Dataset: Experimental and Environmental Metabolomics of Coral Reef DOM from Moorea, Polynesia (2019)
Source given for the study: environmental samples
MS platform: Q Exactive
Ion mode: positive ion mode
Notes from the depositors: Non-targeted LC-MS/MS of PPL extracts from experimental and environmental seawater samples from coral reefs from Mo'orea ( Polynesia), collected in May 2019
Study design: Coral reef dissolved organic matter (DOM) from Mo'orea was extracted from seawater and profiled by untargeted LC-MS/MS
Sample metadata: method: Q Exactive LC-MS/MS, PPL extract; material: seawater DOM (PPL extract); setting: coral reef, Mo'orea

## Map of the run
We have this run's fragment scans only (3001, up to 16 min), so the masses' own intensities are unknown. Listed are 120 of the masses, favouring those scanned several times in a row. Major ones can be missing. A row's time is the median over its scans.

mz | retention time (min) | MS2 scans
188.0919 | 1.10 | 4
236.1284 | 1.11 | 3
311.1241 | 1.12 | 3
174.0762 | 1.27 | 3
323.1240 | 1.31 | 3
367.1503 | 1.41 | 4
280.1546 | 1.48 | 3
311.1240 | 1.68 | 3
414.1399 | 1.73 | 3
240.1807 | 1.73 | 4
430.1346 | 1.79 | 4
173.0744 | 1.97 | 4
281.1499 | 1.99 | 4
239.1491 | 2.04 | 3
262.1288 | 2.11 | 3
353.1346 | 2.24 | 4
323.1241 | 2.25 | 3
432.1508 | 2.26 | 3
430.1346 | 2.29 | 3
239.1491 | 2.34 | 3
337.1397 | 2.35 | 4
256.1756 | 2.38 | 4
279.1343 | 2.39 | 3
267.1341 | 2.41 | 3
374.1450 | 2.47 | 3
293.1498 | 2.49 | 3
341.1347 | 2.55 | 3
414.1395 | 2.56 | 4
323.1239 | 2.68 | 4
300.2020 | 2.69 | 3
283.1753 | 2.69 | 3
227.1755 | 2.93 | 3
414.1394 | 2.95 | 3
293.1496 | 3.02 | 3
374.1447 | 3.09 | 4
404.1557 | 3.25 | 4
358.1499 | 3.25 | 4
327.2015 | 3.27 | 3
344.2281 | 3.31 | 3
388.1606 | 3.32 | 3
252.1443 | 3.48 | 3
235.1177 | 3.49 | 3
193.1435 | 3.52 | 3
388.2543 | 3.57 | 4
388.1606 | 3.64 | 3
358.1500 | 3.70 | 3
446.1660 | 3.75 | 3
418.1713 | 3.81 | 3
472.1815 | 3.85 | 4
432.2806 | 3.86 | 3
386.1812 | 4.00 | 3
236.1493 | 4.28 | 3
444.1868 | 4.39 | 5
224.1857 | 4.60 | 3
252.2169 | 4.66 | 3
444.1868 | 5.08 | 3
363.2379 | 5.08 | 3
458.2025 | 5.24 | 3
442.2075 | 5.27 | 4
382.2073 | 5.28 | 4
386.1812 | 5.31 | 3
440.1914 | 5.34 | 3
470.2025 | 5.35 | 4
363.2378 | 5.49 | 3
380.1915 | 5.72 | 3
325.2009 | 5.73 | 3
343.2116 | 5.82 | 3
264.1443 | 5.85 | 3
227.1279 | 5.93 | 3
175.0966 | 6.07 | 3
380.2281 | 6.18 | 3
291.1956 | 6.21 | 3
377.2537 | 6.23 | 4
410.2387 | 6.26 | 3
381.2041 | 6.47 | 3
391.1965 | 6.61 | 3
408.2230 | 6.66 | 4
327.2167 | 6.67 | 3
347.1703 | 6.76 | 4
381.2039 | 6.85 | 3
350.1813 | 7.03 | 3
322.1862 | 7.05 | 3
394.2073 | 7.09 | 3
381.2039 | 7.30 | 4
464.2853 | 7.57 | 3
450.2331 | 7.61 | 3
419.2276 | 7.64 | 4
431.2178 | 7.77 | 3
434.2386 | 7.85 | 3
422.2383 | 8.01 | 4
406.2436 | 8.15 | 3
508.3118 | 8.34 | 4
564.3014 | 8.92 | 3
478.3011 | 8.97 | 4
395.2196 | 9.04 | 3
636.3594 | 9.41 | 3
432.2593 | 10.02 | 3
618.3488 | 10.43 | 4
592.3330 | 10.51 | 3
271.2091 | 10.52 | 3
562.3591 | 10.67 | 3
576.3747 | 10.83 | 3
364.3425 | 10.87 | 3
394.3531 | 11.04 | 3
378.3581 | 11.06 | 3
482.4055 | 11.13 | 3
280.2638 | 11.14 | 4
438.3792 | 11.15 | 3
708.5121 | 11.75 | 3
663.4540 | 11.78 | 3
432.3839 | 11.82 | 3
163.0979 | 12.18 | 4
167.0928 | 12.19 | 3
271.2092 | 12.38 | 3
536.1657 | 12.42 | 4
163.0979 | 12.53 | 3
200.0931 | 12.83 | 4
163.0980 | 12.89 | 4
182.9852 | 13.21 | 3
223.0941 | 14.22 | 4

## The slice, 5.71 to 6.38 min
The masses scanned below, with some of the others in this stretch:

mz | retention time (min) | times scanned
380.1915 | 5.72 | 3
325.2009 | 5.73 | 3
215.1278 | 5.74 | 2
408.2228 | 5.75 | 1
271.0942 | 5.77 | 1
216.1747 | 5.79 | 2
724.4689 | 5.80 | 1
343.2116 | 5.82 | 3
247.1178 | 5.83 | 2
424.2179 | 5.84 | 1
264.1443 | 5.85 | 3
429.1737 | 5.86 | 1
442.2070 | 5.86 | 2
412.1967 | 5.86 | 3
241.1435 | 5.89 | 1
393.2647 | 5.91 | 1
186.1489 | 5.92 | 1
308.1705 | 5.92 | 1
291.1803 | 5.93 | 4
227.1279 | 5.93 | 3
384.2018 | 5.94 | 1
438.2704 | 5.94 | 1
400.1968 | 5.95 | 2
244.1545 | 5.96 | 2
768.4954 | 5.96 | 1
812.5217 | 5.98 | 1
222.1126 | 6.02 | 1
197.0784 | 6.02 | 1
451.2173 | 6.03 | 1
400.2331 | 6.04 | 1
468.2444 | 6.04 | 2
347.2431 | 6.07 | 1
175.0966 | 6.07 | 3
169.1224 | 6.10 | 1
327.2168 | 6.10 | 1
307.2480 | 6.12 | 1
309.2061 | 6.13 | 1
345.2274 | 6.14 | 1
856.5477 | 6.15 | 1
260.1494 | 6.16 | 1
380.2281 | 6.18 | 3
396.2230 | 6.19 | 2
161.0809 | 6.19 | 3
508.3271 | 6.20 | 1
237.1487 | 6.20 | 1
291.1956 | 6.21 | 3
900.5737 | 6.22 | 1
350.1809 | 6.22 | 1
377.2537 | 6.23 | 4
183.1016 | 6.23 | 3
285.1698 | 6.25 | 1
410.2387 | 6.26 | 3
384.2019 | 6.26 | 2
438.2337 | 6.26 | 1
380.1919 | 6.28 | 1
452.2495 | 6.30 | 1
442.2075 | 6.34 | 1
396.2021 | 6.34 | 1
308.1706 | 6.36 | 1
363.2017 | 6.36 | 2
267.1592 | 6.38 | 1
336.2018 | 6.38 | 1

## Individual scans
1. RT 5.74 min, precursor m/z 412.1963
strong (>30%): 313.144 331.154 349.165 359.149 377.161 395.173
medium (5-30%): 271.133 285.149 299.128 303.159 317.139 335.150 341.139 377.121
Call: Likely formula C20H26O8 ([M+NH4]+, ion C20H30NO8+). (p = 0.98).
Annotated peaks:
271.133 = C17H19O3+
285.149 = C18H21O3+
299.128 = C18H19O4+
303.159 = C18H23O4+
313.144 = C19H21O4+
317.139 = C18H21O5+
331.154 = C19H23O5+
335.150 = C18H23O6+ (loss of C2H7NO2)
341.139 = C20H21O5+
349.165 = C19H25O6+ (loss of CH5NO2)
359.149 = C20H23O6+ (loss of 2 H2O + NH3)
377.161 = C20H25O7+ (loss of H2O + NH3)

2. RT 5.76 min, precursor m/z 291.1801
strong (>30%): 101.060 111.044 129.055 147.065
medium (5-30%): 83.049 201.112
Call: Likely formula C14H26O6 ([M+H]+, ion C14H27O6+). (p = 0.99). Likely class: Fatty Acyls.
Annotated peaks:
83.049 = C5H7O+
101.060 = C5H9O2+
111.044 = C6H7O2+
201.112 = C10H17O4+ (loss of C4H10O2)

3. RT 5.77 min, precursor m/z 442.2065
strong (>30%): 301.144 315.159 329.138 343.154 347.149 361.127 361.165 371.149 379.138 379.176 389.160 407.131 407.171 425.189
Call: Likely formula C21H28O9 ([M+NH4]+, ion C21H32NO9+). (p = 0.99).
Annotated peaks:
301.144 = C18H21O4+
315.159 = C19H23O4+
329.138 = C19H21O5+
343.154 = C20H23O5+
347.149 = C19H23O6+
361.165 = C20H25O6+
371.149 = C21H23O6+
379.138 = C19H23O8+
379.176 = C20H27O7+ (loss of CH5NO2)
389.160 = C21H25O7+ (loss of 2 H2O + NH3)
407.171 = C21H27O8+ (loss of H2O + NH3)

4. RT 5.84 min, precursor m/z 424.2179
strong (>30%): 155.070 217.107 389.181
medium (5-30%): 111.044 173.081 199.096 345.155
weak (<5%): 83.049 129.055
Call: Likely formula C18H30O10 ([M+NH4]+, ion C18H34NO10+). (p = 0.97). Likely class: Carboxylic acids and derivatives.
Candidates for C18H30O10 [M+NH4]+, with the chance of each:
O=C(O)CCCCC(=O)OCCOCCOCCOC(=O)CCCCC(=O)O 30%
O=C(CCCCC(=O)OCCOC(=O)CCCCC(=O)OCCO)OCCO 5%
O=C(O)CCCCC(=O)OCCOCCOC(=O)CCCCC(=O)OCCO (in silico) 3%
other 62%
Annotated peaks:
111.044 = C6H7O2+
155.070 = C8H11O3+
173.081 = C8H13O4+
199.096 = C10H15O4+
217.107 = C10H17O5+
345.155 = C16H25O8+
389.181 = C18H29O9+ (loss of H2O + NH3)

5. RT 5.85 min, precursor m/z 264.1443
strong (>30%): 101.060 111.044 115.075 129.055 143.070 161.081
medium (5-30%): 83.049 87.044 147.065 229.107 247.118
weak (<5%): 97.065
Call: Ion formula C11H22NO6+; adduct and structure open. (p = 1.00).
Annotated peaks:
83.049 = C5H7O+
87.044 = C4H7O2+
97.065 = C6H9O+
101.060 = C5H9O2+
111.044 = C6H7O2+
115.075 = C6H11O2+
143.070 = C7H11O3+
161.081 = C7H13O4+
229.107 = C11H17O5+ (loss of H2O + NH3)
247.118 = C11H19O6+ (loss of NH3)

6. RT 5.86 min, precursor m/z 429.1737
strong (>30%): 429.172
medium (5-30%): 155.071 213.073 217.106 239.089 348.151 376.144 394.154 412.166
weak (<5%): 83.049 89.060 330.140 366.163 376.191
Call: Appears at about the same time as scan 4, and together they fit one molecule, C18H30O10, as [M+NH4]+ there and [M+Na]+ here. So this ion is probably C18H30NaO10+.
Candidates for C18H30O10 [M+Na]+, with the chance of each:
O=C(O)CCCCC(=O)OCCOCCOCCOC(=O)CCCCC(=O)O 31%
other 69%
Annotated peaks:
83.049 = C5H7O+
89.060 = C4H9O2+
155.071 = C8H11O3+
213.073 = C8H14NaO5+
217.106 = C10H17O5+
239.089 = C10H16NaO5+
429.172 = precursor

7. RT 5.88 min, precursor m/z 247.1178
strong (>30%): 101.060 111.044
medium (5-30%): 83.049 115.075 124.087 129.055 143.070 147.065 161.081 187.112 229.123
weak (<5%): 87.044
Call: Likely formula C11H18O6 ([M+H]+, ion C11H19O6+). (p = 0.90).
Annotated peaks:
83.049 = C5H7O+
101.060 = C5H9O2+
111.044 = C6H7O2+
115.075 = C6H11O2+
143.070 = C7H11O3+
161.081 = C7H13O4+ (loss of C4H6O2)

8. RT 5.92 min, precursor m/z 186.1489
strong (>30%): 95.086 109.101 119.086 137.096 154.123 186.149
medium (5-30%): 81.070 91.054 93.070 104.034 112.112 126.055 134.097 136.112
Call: Ion formula C10H20NO2+; adduct and structure open. (p = 1.00).
Annotated peaks:
81.070 = C6H9+
91.054 = C7H7+
93.070 = C7H9+
95.086 = C7H11+ (loss of C3H9NO2)
109.101 = C8H13+ (loss of C2H7NO2)
112.112 = C7H14N+ (loss of C3H6O2)
119.086 = C9H11+
134.097 = C9H12N+
136.112 = C9H14N+
137.096 = C9H13O+
154.123 = C9H16NO+ (loss of CH4O)
186.149 = precursor

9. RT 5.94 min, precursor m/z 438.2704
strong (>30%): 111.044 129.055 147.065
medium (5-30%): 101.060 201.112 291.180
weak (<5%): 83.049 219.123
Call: Likely formula C20H36O9 ([M+NH4]+, ion C20H40NO9+). (p = 0.97).
Annotated peaks:
83.049 = C5H7O+
101.060 = C5H9O2+
111.044 = C6H7O2+
201.112 = C10H17O4+
291.180 = C14H27O6+

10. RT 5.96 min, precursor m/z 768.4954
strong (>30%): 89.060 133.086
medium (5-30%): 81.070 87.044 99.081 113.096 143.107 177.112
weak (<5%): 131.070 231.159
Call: Likely formula C34H70O17 ([M+NH4]+, ion C34H74NO17+). (p = 0.92). Likely class: Organooxygen compounds.
Candidates for C34H70O17 [M+NH4]+, with the chance of each:
CCC(CO)(COCCOCCOCCOCCOCCOCCOCCO)COCCOCCOCCOCCOCCOCCOCCO (in silico) 7%
CCC(COCCOCCOCCOCCO)(COCCOCCOCCOCCOCCO)COCCOCCOCCOCCOCCO (in silico) 4%
other 89%
Annotated peaks:
81.070 = C6H9+
87.044 = C4H7O2+
89.060 = C4H9O2+
99.081 = C6H11O+
113.096 = C7H13O+
131.070 = C6H11O3+
133.086 = C6H13O3+
143.107 = C8H15O2+
177.112 = C8H17O4+

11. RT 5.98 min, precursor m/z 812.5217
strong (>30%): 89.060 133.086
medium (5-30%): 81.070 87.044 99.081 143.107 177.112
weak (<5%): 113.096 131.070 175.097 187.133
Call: Likely formula C36H74O18 ([M+NH4]+, ion C36H78NO18+). (p = 0.91). Likely class: Organooxygen compounds.
Annotated peaks:
81.070 = C6H9+
87.044 = C4H7O2+
89.060 = C4H9O2+
99.081 = C6H11O+
131.070 = C6H11O3+
133.086 = C6H13O3+
143.107 = C8H15O2+
177.112 = C8H17O4+

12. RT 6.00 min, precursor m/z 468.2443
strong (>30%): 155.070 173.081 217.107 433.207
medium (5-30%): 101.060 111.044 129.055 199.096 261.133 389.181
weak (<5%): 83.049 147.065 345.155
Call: Likely formula C20H34O11 ([M+NH4]+, ion C20H38NO11+). (p = 0.97). Likely class: Carboxylic acids and derivatives.
Candidates for C20H34O11 [M+NH4]+, with the chance of each:
O=C(O)CCCCC(=O)OCCOCCOCCOCCOC(=O)CCCCC(=O)O 7%
O=C(CCCCC(=O)OCCOCCOC(=O)CCCCC(=O)OCCO)OCCO (in silico) 5%
other 88%
Annotated peaks:
83.049 = C5H7O+
101.060 = C5H9O2+
111.044 = C6H7O2+
155.070 = C8H11O3+
173.081 = C8H13O4+
199.096 = C10H15O4+
217.107 = C10H17O5+
261.133 = C12H21O6+
389.181 = C18H29O9+
433.207 = C20H33O10+ (loss of H2O + NH3)

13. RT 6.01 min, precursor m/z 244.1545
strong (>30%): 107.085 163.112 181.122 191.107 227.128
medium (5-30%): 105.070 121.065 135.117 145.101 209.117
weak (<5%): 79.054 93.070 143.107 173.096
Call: Ion formula C12H22NO4+; adduct and structure open. (p = 1.00).
Annotated peaks:
93.070 = C7H9+
105.070 = C8H9+
107.085 = C8H11+
121.065 = C8H9O+
135.117 = C10H15+
145.101 = C11H13+
163.112 = C11H15O+
173.096 = C12H13O+
181.122 = C11H17O2+ (loss of CH5NO2)
191.107 = C12H15O2+ (loss of 2 H2O + NH3)
209.117 = C12H17O3+ (loss of H2O + NH3)
227.128 = C12H19O4+ (loss of NH3)

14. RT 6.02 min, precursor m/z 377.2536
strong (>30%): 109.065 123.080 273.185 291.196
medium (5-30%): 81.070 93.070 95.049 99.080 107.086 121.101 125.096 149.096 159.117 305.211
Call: Likely formula C19H36O7 ([M+H]+, ion C19H37O7+). (p = 0.99). Likely class: Fatty Acyls.
Annotated peaks:
81.070 = C6H9+
93.070 = C7H9+
95.049 = C6H7O+
99.080 = C6H11O+
107.086 = C8H11+
109.065 = C7H9O+
121.101 = C9H13+
123.080 = C8H11O+
125.096 = C8H13O+
149.096 = C10H13O+
159.117 = C12H15+
273.185 = C18H25O2+
291.196 = C18H27O3+
305.211 = C19H29O3+

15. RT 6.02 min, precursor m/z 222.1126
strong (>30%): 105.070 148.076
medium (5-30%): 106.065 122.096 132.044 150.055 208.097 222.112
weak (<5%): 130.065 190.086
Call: Likely formula C12H15NO3 ([M+H]+, ion C12H16NO3+). (p = 0.99). Likely class: Fatty Acyls.
Candidates for C12H15NO3 [M+H]+, with the chance of each:
methyl 3-oxo-3-(2-phenylethylamino)propanoate, COC(=O)CC(=O)NCCc1ccccc1 18%
O=C(O)CCC(=O)NCCc1ccccc1 4%
other 78%
Annotated peaks:
105.070 = C8H9+
106.065 = C7H8N+
122.096 = C8H12N+
132.044 = C8H6NO+ (loss of C4H10O2)
148.076 = C9H10NO+ (loss of C3H6O2)
150.055 = C8H8NO2+ (loss of C4H8O)
208.097 = C11H14NO3+ (loss of CH2)
222.112 = precursor

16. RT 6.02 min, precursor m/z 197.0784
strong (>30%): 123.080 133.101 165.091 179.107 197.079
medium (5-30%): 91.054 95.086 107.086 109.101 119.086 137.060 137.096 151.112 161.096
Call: Likely formula C8H14O4 ([M+Na]+, ion C8H14NaO4+). (p = 0.72).
Annotated peaks:
91.054 = C7H7+
95.086 = C7H11+
123.080 = C8H11O+
137.060 = C8H9O2+
197.079 = precursor

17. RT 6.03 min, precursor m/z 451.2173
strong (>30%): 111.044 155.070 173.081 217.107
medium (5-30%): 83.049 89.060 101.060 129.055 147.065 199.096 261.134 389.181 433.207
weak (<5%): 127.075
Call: Appears at about the same time as scan 12, and together they fit one molecule, C20H34O11, as [M+NH4]+ there and [M+H]+ here. The ion is then C20H35O11+.
Candidates for C20H34O11 [M+H]+, with the chance of each:
O=C(O)CCCCC(=O)OCCOCCOC(=O)CCCCC(=O)OCCOCCO (in silico) 8%
O=C(CCCCC(=O)OCCOCCOC(=O)CCCCC(=O)OCCO)OCCO (in silico) 6%
other 86%
Annotated peaks:
83.049 = C5H7O+
89.060 = C4H9O2+
101.060 = C5H9O2+
111.044 = C6H7O2+
127.075 = C7H11O2+
155.070 = C8H11O3+
173.081 = C8H13O4+
199.096 = C10H15O4+
217.107 = C10H17O5+
261.134 = C12H21O6+
389.181 = C18H29O9+ (loss of C2H6O2)
433.207 = C20H33O10+ (loss of H2O)

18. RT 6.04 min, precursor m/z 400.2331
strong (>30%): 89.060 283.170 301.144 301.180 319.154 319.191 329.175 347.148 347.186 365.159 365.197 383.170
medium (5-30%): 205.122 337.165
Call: Likely formula C20H30O7 ([M+NH4]+, ion C20H34NO7+). (p = 0.92).
Annotated peaks:
89.060 = C4H9O2+
205.122 = C13H17O2+
283.170 = C19H23O2+
301.144 = C18H21O4+
301.180 = C19H25O3+
319.154 = C18H23O5+
319.191 = C19H27O4+
329.175 = C20H25O4+
337.165 = C18H25O6+
347.186 = C20H27O5+ (loss of 2 H2O + NH3)
365.197 = C20H29O6+ (loss of H2O + NH3)

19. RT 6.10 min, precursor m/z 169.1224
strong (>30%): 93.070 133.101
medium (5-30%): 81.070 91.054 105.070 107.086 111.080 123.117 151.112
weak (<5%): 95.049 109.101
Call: Likely formula C10H16O2 ([M+H]+, ion C10H17O2+). (p = 0.85).
Annotated peaks:
81.070 = C6H9+ (loss of C4H8O2)
91.054 = C7H7+
93.070 = C7H9+ (loss of C3H8O2)
95.049 = C6H7O+ (loss of C4H10O)
105.070 = C8H9+
107.086 = C8H11+ (loss of C2H6O2)
109.101 = C8H13+ (loss of C2H4O2)
111.080 = C7H11O+ (loss of C3H6O)
123.117 = C9H15+ (loss of CH2O2)
133.101 = C10H13+ (loss of 2 H2O)
151.112 = C10H15O+ (loss of H2O)

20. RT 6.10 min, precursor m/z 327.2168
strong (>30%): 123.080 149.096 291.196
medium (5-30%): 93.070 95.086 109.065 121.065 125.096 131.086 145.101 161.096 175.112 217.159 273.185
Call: Likely formula C18H30O5 ([M+H]+, ion C18H31O5+). (p = 0.87).
Annotated peaks:
93.070 = C7H9+
95.086 = C7H11+
109.065 = C7H9O+
121.065 = C8H9O+
123.080 = C8H11O+
125.096 = C8H13O+
131.086 = C10H11+
145.101 = C11H13+
149.096 = C10H13O+
161.096 = C11H13O+
175.112 = C12H15O+
217.159 = C15H21O+
273.185 = C18H25O2+ (loss of 3 H2O)
291.196 = C18H27O3+ (loss of 2 H2O)

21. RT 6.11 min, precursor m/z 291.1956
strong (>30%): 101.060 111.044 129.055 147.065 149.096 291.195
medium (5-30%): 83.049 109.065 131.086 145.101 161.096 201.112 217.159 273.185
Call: Ion formula C18H27O3+; adduct and structure open. (p = 0.99).
Annotated peaks:
83.049 = C5H7O+
101.060 = C5H9O2+
109.065 = C7H9O+
111.044 = C6H7O2+
131.086 = C10H11+
145.101 = C11H13+
149.096 = C10H13O+
161.096 = C11H13O+
217.159 = C15H21O+ (loss of C3H6O2)
273.185 = C18H25O2+ (loss of H2O)
291.195 = precursor

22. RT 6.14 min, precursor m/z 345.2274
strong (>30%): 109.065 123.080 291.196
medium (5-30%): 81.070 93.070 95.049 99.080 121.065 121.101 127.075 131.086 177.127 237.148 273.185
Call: Tentatively delta14-9-PhytoF, CCC(O)C=CC(O)C1CC(O)C(CCCCCCCC(=O)O)O1 or a related isomer (C18H32O6, [M+H]+). (p = 0.50).
Candidates for C18H32O6 [M+H]+, with the chance of each:
delta14-9-PhytoF, CCC(O)C=CC(O)C1CC(O)C(CCCCCCCC(=O)O)O1 8%
FA 18:2+4O, CCC(O)C1CC(O)C(C=CC(O)CCCCCCCC(=O)O)O1 5%
delta14-10-PhytoF, CCC(O)C=CC1OC(C(O)CCCCCCCC(=O)O)CC1O 4%
other 83%
Annotated peaks:
81.070 = C6H9+
93.070 = C7H9+
95.049 = C6H7O+
99.080 = C6H11O+
109.065 = C7H9O+
121.065 = C8H9O+
121.101 = C9H13+
123.080 = C8H11O+
127.075 = C7H11O2+
131.086 = C10H11+
177.127 = C12H17O+
273.185 = C18H25O2+
291.196 = C18H27O3+ (loss of 3 H2O)

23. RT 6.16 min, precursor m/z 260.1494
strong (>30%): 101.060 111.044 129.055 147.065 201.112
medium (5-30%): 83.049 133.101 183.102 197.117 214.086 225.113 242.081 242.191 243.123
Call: Ion formula C12H22NO5+; adduct and structure open. (p = 0.97).
Annotated peaks:
83.049 = C5H7O+
101.060 = C5H9O2+
111.044 = C6H7O2+
133.101 = C10H13+
183.102 = C10H15O3+ (loss of C2H7NO2)
197.117 = C11H17O3+ (loss of CH5NO2)
201.112 = C10H17O4+ (loss of C2H5NO)
225.113 = C12H17O4+ (loss of H2O + NH3)
243.123 = C12H19O5+ (loss of NH3)

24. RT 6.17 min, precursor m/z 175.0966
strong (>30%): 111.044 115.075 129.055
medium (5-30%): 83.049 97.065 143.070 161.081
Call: Comes out with scan 16, and the two masses fit one molecule, C8H14O4, as [M+Na]+ there and [M+H]+ here. Likely Dimethyl adipate, COC(=O)CCCCC(=O)OC (C8H14O4, [M+H]+). (p = 0.75). Likely class: Fatty Acyls.
Candidates for C8H14O4 [M+H]+, with the chance of each:
Dimethyl adipate, COC(=O)CCCCC(=O)OC 75%
other 25%
Annotated peaks:
83.049 = C5H7O+ (loss of C3H8O3)
97.065 = C6H9O+ (loss of C2H6O3)
111.044 = C6H7O2+
115.075 = C6H11O2+ from *CCCCC(=O)OC
143.070 = C7H11O3+ (loss of CH4O)
161.081 = C7H13O4+ (loss of CH2)

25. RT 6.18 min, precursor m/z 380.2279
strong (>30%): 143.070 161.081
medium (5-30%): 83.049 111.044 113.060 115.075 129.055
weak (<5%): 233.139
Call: Likely formula C17H30O8 ([M+NH4]+, ion C17H34NO8+). (p = 1.00).
Annotated peaks:
83.049 = C5H7O+
111.044 = C6H7O2+
113.060 = C6H9O2+
115.075 = C6H11O2+
143.070 = C7H11O3+
161.081 = C7H13O4+
233.139 = C11H21O5+

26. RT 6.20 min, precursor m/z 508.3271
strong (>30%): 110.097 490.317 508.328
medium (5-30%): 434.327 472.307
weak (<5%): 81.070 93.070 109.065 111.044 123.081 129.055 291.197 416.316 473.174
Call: Ion formula C28H46NO7+; adduct and structure open. (p = 1.00).
Annotated peaks:
81.070 = C6H9+
93.070 = C7H9+
109.065 = C7H9O+
110.097 = C7H12N+
111.044 = C6H7O2+
123.081 = C8H11O+
416.316 = C26H42NO3+ (loss of C2H4O4)
434.327 = C26H44NO4+ (loss of C2H2O3)
472.307 = C28H42NO5+ (loss of 2 H2O)
490.317 = C28H44NO6+ (loss of H2O)
508.328 = precursor

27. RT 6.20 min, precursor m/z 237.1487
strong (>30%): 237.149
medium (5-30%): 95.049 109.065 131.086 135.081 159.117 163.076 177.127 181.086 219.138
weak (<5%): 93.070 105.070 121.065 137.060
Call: Ion formula C14H21O3+; adduct and structure open. (p = 1.00).
Annotated peaks:
93.070 = C7H9+
95.049 = C6H7O+
105.070 = C8H9+
109.065 = C7H9O+
121.065 = C8H9O+
131.086 = C10H11+
135.081 = C9H11O+
137.060 = C8H9O2+
159.117 = C12H15+ (loss of C2H6O3)
163.076 = C10H11O2+ (loss of C4H10O)
177.127 = C12H17O+ (loss of C2H4O2)
181.086 = C10H13O3+ (loss of C4H8)
219.138 = C14H19O2+ (loss of H2O)
237.149 = precursor

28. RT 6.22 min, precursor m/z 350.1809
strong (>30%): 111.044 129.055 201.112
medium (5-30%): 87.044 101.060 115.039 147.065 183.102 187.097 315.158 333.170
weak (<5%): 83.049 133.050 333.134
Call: Likely formula C15H24O8 ([M+NH4]+, ion C15H28NO8+). (p = 0.99).
Annotated peaks:
87.044 = C4H7O2+
101.060 = C5H9O2+
111.044 = C6H7O2+
115.039 = C5H7O3+
133.050 = C5H9O4+
183.102 = C10H15O3+
187.097 = C9H15O4+
201.112 = C10H17O4+

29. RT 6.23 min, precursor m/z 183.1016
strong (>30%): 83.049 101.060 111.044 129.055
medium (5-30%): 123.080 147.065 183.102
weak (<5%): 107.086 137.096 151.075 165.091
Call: Ion formula C10H15O3+; adduct and structure open. May be an in-source fragment. (p = 1.00).
Annotated peaks:
83.049 = C5H7O+
101.060 = C5H9O2+ (loss of C5H6O)
111.044 = C6H7O2+ (loss of C4H8O)
123.080 = C8H11O+ (loss of C2H4O2)
165.091 = C10H13O2+ (loss of H2O)
183.102 = precursor

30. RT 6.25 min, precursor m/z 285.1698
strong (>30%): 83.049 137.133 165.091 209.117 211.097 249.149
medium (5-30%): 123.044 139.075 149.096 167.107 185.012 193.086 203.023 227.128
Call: Likely formula C15H24O5 ([M+H]+, ion C15H25O5+). (p = 0.94).
Annotated peaks:
83.049 = C5H7O+
123.044 = C7H7O2+
137.133 = C10H17+
139.075 = C8H11O2+
149.096 = C10H13O+
165.091 = C10H13O2+
167.107 = C10H15O2+
209.117 = C12H17O3+ (loss of C3H8O2)
211.097 = C11H15O4+ (loss of C4H10O)
227.128 = C12H19O4+ (loss of C3H6O)
249.149 = C15H21O3+ (loss of 2 H2O)

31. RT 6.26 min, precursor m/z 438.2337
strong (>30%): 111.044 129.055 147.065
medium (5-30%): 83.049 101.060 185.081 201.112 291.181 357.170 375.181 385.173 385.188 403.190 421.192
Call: Likely formula C19H32O10 ([M+NH4]+, ion C19H36NO10+). (p = 0.97).
Annotated peaks:
83.049 = C5H7O+
101.060 = C5H9O2+
111.044 = C6H7O2+
185.081 = C9H13O4+
201.112 = C10H17O4+
291.181 = C14H27O6+

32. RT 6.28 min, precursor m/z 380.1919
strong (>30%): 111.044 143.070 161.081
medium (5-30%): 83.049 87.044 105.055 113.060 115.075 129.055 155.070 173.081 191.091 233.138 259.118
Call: Likely formula C16H26O9 ([M+NH4]+, ion C16H30NO9+). (p = 0.97). Likely class: Carboxylic acids and derivatives.
Candidates for C16H26O9 [M+NH4]+, with the chance of each:
CC(O)CC(=O)OC(C)CC(=O)OC(C)CC(=O)OC(C)CC(=O)O 33%
other 67%
Annotated peaks:
83.049 = C5H7O+
87.044 = C4H7O2+
105.055 = C4H9O3+
111.044 = C6H7O2+
113.060 = C6H9O2+
115.075 = C6H11O2+
143.070 = C7H11O3+
155.070 = C8H11O3+
161.081 = C7H13O4+
173.081 = C8H13O4+
191.091 = C8H15O5+
233.138 = C11H21O5+
259.118 = C12H19O6+

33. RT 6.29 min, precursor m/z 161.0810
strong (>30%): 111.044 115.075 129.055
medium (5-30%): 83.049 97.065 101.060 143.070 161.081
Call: Ion formula C7H13O4+; adduct and structure open. May be an in-source fragment. (p = 1.00).
Annotated peaks:
83.049 = C5H7O+ (loss of C2H6O3)
97.065 = C6H9O+ (loss of CH2O2 + H2O)
101.060 = C5H9O2+ (loss of C2H4O2)
111.044 = C6H7O2+
115.075 = C6H11O2+ (loss of CH2O2)
143.070 = C7H11O3+ (loss of H2O)
161.081 = precursor

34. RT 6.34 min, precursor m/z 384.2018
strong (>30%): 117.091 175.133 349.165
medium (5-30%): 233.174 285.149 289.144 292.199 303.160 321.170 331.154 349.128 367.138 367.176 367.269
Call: Likely formula C19H26O7 ([M+NH4]+, ion C19H30NO7+). (p = 0.99).
Annotated peaks:
117.091 = C6H13O2+
175.133 = C9H19O3+
233.174 = C12H25O4+
285.149 = C18H21O3+
289.144 = C17H21O4+
303.160 = C18H23O4+
321.170 = C18H25O5+ (loss of CH5NO2)
331.154 = C19H23O5+ (loss of 2 H2O + NH3)
349.165 = C19H25O6+ (loss of H2O + NH3)
367.176 = C19H27O7+ (loss of NH3)

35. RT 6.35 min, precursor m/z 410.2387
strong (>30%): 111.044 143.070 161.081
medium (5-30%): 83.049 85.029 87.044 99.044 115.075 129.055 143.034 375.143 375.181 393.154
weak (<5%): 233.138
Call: Likely formula C18H32O9 ([M+NH4]+, ion C18H36NO9+). (p = 0.99).
Annotated peaks:
83.049 = C5H7O+
85.029 = C4H5O2+
87.044 = C4H7O2+
99.044 = C5H7O2+
111.044 = C6H7O2+
115.075 = C6H11O2+
143.034 = C6H7O4+
143.070 = C7H11O3+
161.081 = C7H13O4+
233.138 = C11H21O5+

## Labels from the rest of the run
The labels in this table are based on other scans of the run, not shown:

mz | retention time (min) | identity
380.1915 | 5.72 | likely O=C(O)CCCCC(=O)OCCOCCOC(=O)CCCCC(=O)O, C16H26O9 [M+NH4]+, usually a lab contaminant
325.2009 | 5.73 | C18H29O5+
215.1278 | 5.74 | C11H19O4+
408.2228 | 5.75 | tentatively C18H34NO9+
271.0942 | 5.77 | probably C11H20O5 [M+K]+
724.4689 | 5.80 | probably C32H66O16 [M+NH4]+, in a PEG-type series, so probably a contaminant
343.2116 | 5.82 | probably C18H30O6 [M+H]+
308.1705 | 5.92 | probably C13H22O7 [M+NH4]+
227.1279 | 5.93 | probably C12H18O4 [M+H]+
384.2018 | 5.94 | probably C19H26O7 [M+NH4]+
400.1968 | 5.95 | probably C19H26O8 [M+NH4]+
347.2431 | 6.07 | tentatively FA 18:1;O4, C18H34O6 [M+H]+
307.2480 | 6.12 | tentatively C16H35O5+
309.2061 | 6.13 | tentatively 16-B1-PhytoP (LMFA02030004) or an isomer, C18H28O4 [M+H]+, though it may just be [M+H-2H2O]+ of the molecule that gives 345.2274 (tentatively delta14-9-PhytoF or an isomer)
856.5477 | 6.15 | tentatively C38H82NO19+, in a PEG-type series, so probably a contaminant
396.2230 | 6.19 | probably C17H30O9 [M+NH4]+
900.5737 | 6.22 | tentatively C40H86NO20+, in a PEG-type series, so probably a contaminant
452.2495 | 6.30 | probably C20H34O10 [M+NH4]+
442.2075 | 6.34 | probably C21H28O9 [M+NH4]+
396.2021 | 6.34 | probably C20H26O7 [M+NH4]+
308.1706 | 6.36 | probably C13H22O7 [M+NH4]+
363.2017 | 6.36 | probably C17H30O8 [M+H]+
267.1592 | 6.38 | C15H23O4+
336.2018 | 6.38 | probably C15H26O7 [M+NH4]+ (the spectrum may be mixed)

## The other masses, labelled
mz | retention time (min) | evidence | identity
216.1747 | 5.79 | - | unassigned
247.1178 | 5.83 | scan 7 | probably C11H18O6 [M+H]+
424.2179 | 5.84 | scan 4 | probably C18H30O10 [M+NH4]+
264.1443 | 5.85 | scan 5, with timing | probably [M+NH4]+ of the molecule that gives 247.1178 (C11H18O6)
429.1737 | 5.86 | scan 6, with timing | probably [M+Na]+ of the molecule that gives 424.2179 (C18H30O10)
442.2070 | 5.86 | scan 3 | probably C21H28O9 [M+NH4]+
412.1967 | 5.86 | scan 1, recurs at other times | probably C20H26O8 [M+NH4]+ (perhaps background, or a peak's tail)
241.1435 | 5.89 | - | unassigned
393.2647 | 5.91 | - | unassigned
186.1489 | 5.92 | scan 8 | C10H20NO2+
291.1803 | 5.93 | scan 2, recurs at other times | probably C14H26O6 [M+H]+ (perhaps background, or a peak's tail)
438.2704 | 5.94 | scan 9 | probably C20H36O9 [M+NH4]+
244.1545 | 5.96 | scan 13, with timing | probably [M+NH4]+ of the molecule that gives 227.1279 (C12H18O4)
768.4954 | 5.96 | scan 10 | probably C34H70O17 [M+NH4]+, in a PEG-type series, so probably a contaminant
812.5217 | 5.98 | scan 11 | probably C36H74O18 [M+NH4]+, in a PEG-type series, so probably a contaminant
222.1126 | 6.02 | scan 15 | probably C12H15NO3 [M+H]+
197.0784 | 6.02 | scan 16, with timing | probably [M+Na]+ of the molecule that gives 175.0966 (likely Dimethyl adipate), usually a lab contaminant
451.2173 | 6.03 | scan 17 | probably C20H34O11 [M+H]+
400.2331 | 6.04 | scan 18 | probably C20H30O7 [M+NH4]+
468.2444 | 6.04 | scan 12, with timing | probably [M+NH4]+ of the molecule that gives 451.2173 (C20H34O11)
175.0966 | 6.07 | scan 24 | likely Dimethyl adipate, C8H14O4 [M+H]+, usually a lab contaminant
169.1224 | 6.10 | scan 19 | probably C10H16O2 [M+H]+
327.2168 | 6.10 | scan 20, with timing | probably [M+H-H2O]+ of the molecule that gives 345.2274 (tentatively delta14-9-PhytoF or an isomer)
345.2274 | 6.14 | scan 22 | tentatively delta14-9-PhytoF or an isomer, C18H32O6 [M+H]+
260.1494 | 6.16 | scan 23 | C12H22NO5+
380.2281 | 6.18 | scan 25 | probably C17H30O8 [M+NH4]+
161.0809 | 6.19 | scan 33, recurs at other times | C7H13O4+ (perhaps background, or a peak's tail)
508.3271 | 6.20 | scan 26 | C28H46NO7+
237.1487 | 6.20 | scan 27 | C14H21O3+
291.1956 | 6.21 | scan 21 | C18H27O3+
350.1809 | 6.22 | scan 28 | probably C15H24O8 [M+NH4]+
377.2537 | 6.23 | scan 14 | probably C19H36O7 [M+H]+
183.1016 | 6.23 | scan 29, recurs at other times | C10H15O3+ (perhaps background, or a peak's tail)
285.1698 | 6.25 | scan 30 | probably C15H24O5 [M+H]+
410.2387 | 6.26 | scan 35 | probably C18H32O9 [M+NH4]+
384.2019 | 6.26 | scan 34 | probably C19H26O7 [M+NH4]+
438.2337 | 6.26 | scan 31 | probably C19H32O10 [M+NH4]+
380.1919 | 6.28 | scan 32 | probably C16H26O9 [M+NH4]+

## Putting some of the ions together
- At 5.83 min, 2 masses probably come from one molecule, C11H18O6: 247.1178 [M+H]+ and 264.1443 [M+NH4]+.
- At 5.84 min, 2 masses probably come from one molecule, C18H30O10: 424.2179 [M+NH4]+ and 429.1737 [M+Na]+.
- At 5.93 min, 2 masses probably come from one molecule, C12H18O4: 227.1279 [M+H]+ and 244.1545 [M+NH4]+.
- At 6.03 min, 2 masses probably come from one molecule, C20H34O11: 451.2173 [M+H]+ and 468.2444 [M+NH4]+.
- At 6.07 min, 2 masses probably come from one molecule, likely Dimethyl adipate (C8H14O4), usually a lab contaminant: 175.0966 [M+H]+ and 197.0784 [M+Na]+.
- At 6.14 min, 2 masses probably come from one molecule, tentatively delta14-9-PhytoF or an isomer (C18H32O6): 345.2274 [M+H]+ and 327.2168 [M+H-H2O]+.